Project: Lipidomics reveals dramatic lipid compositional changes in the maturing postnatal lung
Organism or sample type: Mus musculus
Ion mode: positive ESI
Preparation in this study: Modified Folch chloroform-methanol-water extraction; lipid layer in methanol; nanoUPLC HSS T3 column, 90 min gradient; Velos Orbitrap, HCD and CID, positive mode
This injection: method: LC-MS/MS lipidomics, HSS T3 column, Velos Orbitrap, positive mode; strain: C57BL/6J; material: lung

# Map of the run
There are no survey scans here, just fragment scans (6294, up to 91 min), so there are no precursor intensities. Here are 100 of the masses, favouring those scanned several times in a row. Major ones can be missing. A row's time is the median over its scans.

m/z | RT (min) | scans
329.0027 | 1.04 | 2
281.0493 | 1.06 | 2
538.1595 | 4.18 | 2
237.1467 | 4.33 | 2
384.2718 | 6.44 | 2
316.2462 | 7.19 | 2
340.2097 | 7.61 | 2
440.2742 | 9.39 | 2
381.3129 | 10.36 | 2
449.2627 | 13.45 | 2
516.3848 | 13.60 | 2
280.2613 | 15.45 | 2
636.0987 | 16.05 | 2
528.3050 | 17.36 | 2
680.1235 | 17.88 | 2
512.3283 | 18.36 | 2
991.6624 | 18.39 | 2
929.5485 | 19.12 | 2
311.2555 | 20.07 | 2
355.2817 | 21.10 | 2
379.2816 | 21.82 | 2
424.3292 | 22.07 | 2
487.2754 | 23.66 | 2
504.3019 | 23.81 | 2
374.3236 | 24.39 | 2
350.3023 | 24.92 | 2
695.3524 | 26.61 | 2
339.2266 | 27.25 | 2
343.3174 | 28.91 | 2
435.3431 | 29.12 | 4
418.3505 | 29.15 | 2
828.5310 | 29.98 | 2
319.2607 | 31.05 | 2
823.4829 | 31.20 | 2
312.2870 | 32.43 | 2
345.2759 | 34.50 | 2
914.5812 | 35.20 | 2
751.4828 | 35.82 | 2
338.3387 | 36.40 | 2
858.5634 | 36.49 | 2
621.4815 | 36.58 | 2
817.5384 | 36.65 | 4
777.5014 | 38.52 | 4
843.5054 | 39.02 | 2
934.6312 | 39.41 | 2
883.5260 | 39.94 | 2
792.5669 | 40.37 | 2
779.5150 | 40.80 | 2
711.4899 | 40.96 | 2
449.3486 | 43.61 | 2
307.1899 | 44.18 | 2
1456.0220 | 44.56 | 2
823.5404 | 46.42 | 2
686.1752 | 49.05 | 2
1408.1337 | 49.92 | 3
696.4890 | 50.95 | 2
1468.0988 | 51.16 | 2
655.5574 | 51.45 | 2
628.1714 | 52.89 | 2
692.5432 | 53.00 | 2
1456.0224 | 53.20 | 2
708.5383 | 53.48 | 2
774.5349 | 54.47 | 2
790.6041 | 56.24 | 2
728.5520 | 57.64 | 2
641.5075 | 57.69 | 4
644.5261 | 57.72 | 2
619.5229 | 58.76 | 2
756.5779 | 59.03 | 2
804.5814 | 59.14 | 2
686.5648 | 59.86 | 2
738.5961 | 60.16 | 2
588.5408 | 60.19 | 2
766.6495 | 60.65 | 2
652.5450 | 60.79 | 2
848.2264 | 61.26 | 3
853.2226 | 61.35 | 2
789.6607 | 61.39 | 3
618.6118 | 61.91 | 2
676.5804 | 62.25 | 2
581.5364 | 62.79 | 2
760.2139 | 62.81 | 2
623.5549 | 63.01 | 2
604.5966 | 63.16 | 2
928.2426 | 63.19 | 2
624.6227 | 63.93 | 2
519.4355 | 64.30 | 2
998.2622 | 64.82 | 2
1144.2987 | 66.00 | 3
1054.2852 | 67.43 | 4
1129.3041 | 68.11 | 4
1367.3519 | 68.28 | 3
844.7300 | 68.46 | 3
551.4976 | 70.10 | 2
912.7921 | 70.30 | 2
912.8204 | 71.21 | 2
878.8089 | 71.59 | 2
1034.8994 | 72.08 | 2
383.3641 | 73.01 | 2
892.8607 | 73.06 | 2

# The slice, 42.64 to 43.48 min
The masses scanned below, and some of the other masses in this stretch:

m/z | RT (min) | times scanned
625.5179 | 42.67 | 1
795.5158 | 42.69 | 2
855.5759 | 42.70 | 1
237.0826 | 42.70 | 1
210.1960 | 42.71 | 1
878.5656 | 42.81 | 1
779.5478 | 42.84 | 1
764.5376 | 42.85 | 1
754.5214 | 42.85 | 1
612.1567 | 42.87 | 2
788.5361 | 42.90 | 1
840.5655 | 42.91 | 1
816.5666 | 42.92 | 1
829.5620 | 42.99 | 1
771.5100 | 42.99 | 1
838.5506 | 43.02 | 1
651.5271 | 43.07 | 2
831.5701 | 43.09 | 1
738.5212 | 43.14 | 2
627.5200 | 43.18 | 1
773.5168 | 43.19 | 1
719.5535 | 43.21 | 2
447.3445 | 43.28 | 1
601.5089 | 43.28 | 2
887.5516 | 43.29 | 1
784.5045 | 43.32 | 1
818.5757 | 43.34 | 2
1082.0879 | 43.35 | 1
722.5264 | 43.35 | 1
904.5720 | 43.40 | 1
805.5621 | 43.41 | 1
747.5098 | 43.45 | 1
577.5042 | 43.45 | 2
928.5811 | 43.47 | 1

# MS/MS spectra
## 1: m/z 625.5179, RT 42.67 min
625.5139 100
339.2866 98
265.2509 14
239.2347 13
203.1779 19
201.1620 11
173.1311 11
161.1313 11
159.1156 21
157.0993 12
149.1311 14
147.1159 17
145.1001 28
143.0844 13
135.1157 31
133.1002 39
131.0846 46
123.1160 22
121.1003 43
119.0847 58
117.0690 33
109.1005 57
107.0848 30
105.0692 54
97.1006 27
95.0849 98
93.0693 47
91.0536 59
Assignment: Low-mass fragments fit 173.1311 C13H17+, 161.1313 C12H17+, 159.1156 C12H15+, 149.1311 C11H17+, 147.1159 C11H15+, 145.1001 C11H13+, 143.0844 C11H11+, 135.1157 C10H15+, 133.1002 C10H13+, 131.0846 C10H11+, 123.1160 C9H15+, 121.1003 C9H13+, 119.0847 C9H11+, 117.0690 C9H9+, 109.1005 C8H13+, 107.0848 C8H11+, 105.0692 C8H9+, 97.1006 C7H13+, 95.0849 C7H11+, 93.0693 C7H9+, 91.0536 C7H7+.

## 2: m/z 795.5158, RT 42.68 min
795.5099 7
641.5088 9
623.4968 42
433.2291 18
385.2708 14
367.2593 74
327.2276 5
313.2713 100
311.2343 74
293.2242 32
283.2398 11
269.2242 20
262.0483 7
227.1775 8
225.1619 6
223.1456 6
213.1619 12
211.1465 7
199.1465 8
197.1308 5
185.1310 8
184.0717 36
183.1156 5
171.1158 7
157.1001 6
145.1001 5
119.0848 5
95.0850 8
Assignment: Low-mass fragments fit 171.1158 C13H15+, 157.1001 C12H13+, 145.1001 C11H13+, 95.0850 C7H11+.

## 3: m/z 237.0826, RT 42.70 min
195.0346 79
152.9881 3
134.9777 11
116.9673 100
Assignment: Likely inorganic or metal-containing ion. Confidence 0.93.

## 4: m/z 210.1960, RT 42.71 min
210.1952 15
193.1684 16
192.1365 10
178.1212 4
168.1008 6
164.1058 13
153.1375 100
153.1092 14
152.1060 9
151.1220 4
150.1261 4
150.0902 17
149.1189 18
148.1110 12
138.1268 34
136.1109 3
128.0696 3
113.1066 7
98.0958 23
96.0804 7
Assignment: Low-mass fragments fit 153.1375 C9H17N2+, 138.1268 C9H16N+, 113.1066 C6H13N2+, 98.0958 C6H12N+, 96.0804 C6H10N+.

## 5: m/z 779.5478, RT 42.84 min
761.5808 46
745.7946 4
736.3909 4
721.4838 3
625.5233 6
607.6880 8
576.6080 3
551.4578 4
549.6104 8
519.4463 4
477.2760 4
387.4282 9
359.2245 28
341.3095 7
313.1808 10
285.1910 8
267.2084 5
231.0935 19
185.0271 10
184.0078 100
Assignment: Best ion formula, uncertain: C40H80N2O10P+.

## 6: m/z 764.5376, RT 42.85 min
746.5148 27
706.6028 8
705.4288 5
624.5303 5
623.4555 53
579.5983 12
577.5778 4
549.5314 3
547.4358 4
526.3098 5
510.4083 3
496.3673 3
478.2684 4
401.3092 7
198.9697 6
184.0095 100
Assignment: Best ion formula, uncertain: C40H79NO10P+.

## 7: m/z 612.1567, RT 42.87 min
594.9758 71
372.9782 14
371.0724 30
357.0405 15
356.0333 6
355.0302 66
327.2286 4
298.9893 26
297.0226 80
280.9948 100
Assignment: Likely siloxane background ion. A better scan would help confirm this. Confidence 0.93.

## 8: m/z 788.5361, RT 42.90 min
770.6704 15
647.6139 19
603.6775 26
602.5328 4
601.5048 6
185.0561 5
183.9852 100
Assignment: Best ion formula, uncertain: C42H79NO10P+.

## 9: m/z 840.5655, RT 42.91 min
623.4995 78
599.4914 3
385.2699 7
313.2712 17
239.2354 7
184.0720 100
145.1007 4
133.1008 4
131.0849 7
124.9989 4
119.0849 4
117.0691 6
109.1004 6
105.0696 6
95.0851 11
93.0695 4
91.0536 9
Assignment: Ion C46H83NO10P+, likely [M+H]+ of C46H82NO10P; structure open. Confidence 0.82.
Assigned peaks: 91.0536 = C7H7+ | 95.0851 = C7H11+ | 105.0696 = C8H9+ | 109.1004 = C8H13+ | 117.0691 = C9H9+ | 131.0849 = C10H11+ | 184.0720 = C5H15NO4P+ | 239.2354 = C16H31O+ | 313.2712 = C19H37O3+

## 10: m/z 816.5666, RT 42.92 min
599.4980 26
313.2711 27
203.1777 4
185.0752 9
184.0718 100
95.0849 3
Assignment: Probably PS 38:2, C44H82NO10P, as [M+H]+. A better scan would help confirm this. Confidence 0.83.
Assigned peaks: 184.0718 = C5H15NO4P+ | 313.2711 = C19H37O3+ | 599.4980 = C39H67O4+

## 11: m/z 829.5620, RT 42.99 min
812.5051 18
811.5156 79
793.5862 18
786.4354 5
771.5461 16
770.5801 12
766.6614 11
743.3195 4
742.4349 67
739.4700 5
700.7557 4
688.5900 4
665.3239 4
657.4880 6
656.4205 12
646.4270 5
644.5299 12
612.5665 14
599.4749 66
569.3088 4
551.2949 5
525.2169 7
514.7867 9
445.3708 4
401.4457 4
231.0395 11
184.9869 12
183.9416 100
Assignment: Best ion formula, uncertain: C44H82N2O10P+. A better scan would help confirm this.

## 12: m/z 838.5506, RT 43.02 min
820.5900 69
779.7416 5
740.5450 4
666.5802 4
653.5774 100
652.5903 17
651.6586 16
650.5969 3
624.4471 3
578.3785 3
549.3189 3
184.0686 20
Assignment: Best ion formula, uncertain: C46H81NO10P+.

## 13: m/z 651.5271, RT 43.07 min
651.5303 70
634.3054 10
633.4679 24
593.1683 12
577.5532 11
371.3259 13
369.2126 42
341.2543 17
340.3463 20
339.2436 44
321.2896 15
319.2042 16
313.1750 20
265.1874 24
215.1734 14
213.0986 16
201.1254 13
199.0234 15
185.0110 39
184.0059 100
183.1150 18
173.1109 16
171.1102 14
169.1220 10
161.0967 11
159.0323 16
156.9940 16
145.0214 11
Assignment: Ion formula C43H71O4+; adduct and structure open. A better scan would help confirm this. Some main peaks are unassigned, so the spectrum may be mixed.

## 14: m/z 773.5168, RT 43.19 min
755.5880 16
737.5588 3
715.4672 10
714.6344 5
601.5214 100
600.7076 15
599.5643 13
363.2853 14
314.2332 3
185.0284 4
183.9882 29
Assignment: Best ion formula, uncertain: C42H76O10P+. The selected precursor is its M+2 isotope peak.

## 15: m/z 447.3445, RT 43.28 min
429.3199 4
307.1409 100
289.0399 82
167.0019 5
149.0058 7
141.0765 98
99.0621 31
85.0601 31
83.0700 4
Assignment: Best ion formula, uncertain: C28H47O4+. A better scan would help confirm this. Some main peaks are unassigned, so the spectrum may be mixed.

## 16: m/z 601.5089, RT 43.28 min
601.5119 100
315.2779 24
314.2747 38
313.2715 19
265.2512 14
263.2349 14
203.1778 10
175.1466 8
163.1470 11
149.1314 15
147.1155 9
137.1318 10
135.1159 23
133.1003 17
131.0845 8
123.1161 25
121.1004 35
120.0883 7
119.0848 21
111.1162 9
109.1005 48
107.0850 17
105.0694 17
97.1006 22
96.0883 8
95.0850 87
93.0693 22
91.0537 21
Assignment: Low-mass fragments fit 163.1470 C12H19+, 149.1314 C11H17+, 147.1155 C11H15+, 137.1318 C10H17+, 135.1159 C10H15+, 133.1003 C10H13+, 131.0845 C10H11+, 123.1161 C9H15+, 121.1004 C9H13+, 119.0848 C9H11+, 111.1162 C8H15+, 109.1005 C8H13+, 107.0850 C8H11+, 105.0694 C8H9+, 97.1006 C7H13+, 95.0850 C7H11+, 93.0693 C7H9+, 91.0537 C7H7+.

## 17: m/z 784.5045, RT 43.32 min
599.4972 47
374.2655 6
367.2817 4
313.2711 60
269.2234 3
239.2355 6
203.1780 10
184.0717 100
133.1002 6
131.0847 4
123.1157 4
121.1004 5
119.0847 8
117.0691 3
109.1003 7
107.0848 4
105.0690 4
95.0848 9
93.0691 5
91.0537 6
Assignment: phosphatidylserine; PS 36:4; C42H74NO10P; [M+H]+.
Assigned peaks: 91.0537 = C7H7+ | 93.0691 = C7H9+ | 95.0848 = C7H11+ | 105.0690 = C8H9+ | 109.1003 = C8H13+ | 119.0847 = C9H11+ | 121.1004 = C9H13+ | 133.1002 = C10H13+ | 203.1780 = C15H23+ | 239.2355 = C16H31O+ | 313.2711 = C19H37O3+ | 374.2655 = C23H36NO3+ | 599.4972 = C39H67O4+ loss of C3H8NO6P

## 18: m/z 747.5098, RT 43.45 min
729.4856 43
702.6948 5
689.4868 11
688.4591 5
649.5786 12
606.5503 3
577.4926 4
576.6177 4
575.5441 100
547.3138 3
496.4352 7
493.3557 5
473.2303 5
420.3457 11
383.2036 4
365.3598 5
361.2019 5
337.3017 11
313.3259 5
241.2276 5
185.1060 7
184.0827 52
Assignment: Best ion formula, uncertain: C40H76O10P+. A better scan would help confirm this.

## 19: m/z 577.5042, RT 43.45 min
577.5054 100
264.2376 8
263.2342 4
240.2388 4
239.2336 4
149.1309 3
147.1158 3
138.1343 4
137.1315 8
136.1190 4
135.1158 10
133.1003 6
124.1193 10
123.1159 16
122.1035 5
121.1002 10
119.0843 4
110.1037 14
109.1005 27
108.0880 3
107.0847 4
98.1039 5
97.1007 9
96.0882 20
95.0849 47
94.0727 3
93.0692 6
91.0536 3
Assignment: Low-mass fragments fit 149.1309 C11H17+, 147.1158 C11H15+, 137.1315 C10H17+, 135.1158 C10H15+, 133.1003 C10H13+, 123.1159 C9H15+, 121.1002 C9H13+, 119.0843 C9H11+, 109.1005 C8H13+, 107.0847 C8H11+, 97.1007 C7H13+, 95.0849 C7H11+, 93.0692 C7H9+, 91.0536 C7H7+.

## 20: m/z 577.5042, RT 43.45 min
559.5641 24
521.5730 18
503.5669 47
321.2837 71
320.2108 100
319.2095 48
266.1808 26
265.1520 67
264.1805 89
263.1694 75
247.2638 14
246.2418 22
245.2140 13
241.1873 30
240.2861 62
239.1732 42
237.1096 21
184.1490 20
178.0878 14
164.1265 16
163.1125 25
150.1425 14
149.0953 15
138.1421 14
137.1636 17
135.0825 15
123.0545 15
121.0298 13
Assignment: Low-mass fragments fit 164.1265 C7H18NO3+, 149.0953 C10H13O+, 123.0545 C6H7N2O+.

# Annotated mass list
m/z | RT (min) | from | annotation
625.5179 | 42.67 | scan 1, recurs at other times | unknown (perhaps background, or a peak's tail)
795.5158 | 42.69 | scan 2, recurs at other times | unknown (perhaps background, or a peak's tail)
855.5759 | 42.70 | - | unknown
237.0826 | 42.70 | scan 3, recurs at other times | probably an inorganic or metal-containing ion (perhaps background, or a peak's tail)
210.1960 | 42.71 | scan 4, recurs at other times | unknown (perhaps background, or a peak's tail)
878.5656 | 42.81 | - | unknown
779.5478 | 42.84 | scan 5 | tentatively C40H80N2O10P+
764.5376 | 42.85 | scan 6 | tentatively C40H79NO10P+
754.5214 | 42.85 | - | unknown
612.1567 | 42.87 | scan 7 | probably a siloxane background ion
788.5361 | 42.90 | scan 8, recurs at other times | tentatively C42H79NO10P+ (perhaps background, or a peak's tail)
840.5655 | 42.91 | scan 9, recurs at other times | probably C46H82NO10P [M+H]+ (perhaps background, or a peak's tail)
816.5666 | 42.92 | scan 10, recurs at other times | likely PS 38:2, C44H82NO10P [M+H]+ (perhaps background, or a peak's tail)
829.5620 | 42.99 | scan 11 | tentatively C44H82N2O10P+
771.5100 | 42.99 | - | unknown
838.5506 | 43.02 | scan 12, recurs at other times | tentatively C46H81NO10P+ (perhaps background, or a peak's tail)
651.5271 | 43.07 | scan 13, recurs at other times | probably C43H71O4+ (the spectrum may be mixed) (perhaps background, or a peak's tail)
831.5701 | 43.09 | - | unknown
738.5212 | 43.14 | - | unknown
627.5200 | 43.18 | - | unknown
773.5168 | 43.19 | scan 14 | perhaps an isotope peak of C42H76O10P+
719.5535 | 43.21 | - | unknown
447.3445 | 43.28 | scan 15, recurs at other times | tentatively C28H47O4+ (the spectrum may be mixed) (perhaps background, or a peak's tail)
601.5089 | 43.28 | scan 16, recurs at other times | unknown (perhaps background, or a peak's tail)
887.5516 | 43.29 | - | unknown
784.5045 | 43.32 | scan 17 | PS 36:4, C42H74NO10P [M+H]+
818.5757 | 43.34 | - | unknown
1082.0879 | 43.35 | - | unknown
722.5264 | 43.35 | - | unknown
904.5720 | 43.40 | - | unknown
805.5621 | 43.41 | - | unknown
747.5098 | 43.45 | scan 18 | tentatively C40H76O10P+
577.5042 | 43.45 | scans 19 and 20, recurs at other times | unknown (perhaps background, or a peak's tail)
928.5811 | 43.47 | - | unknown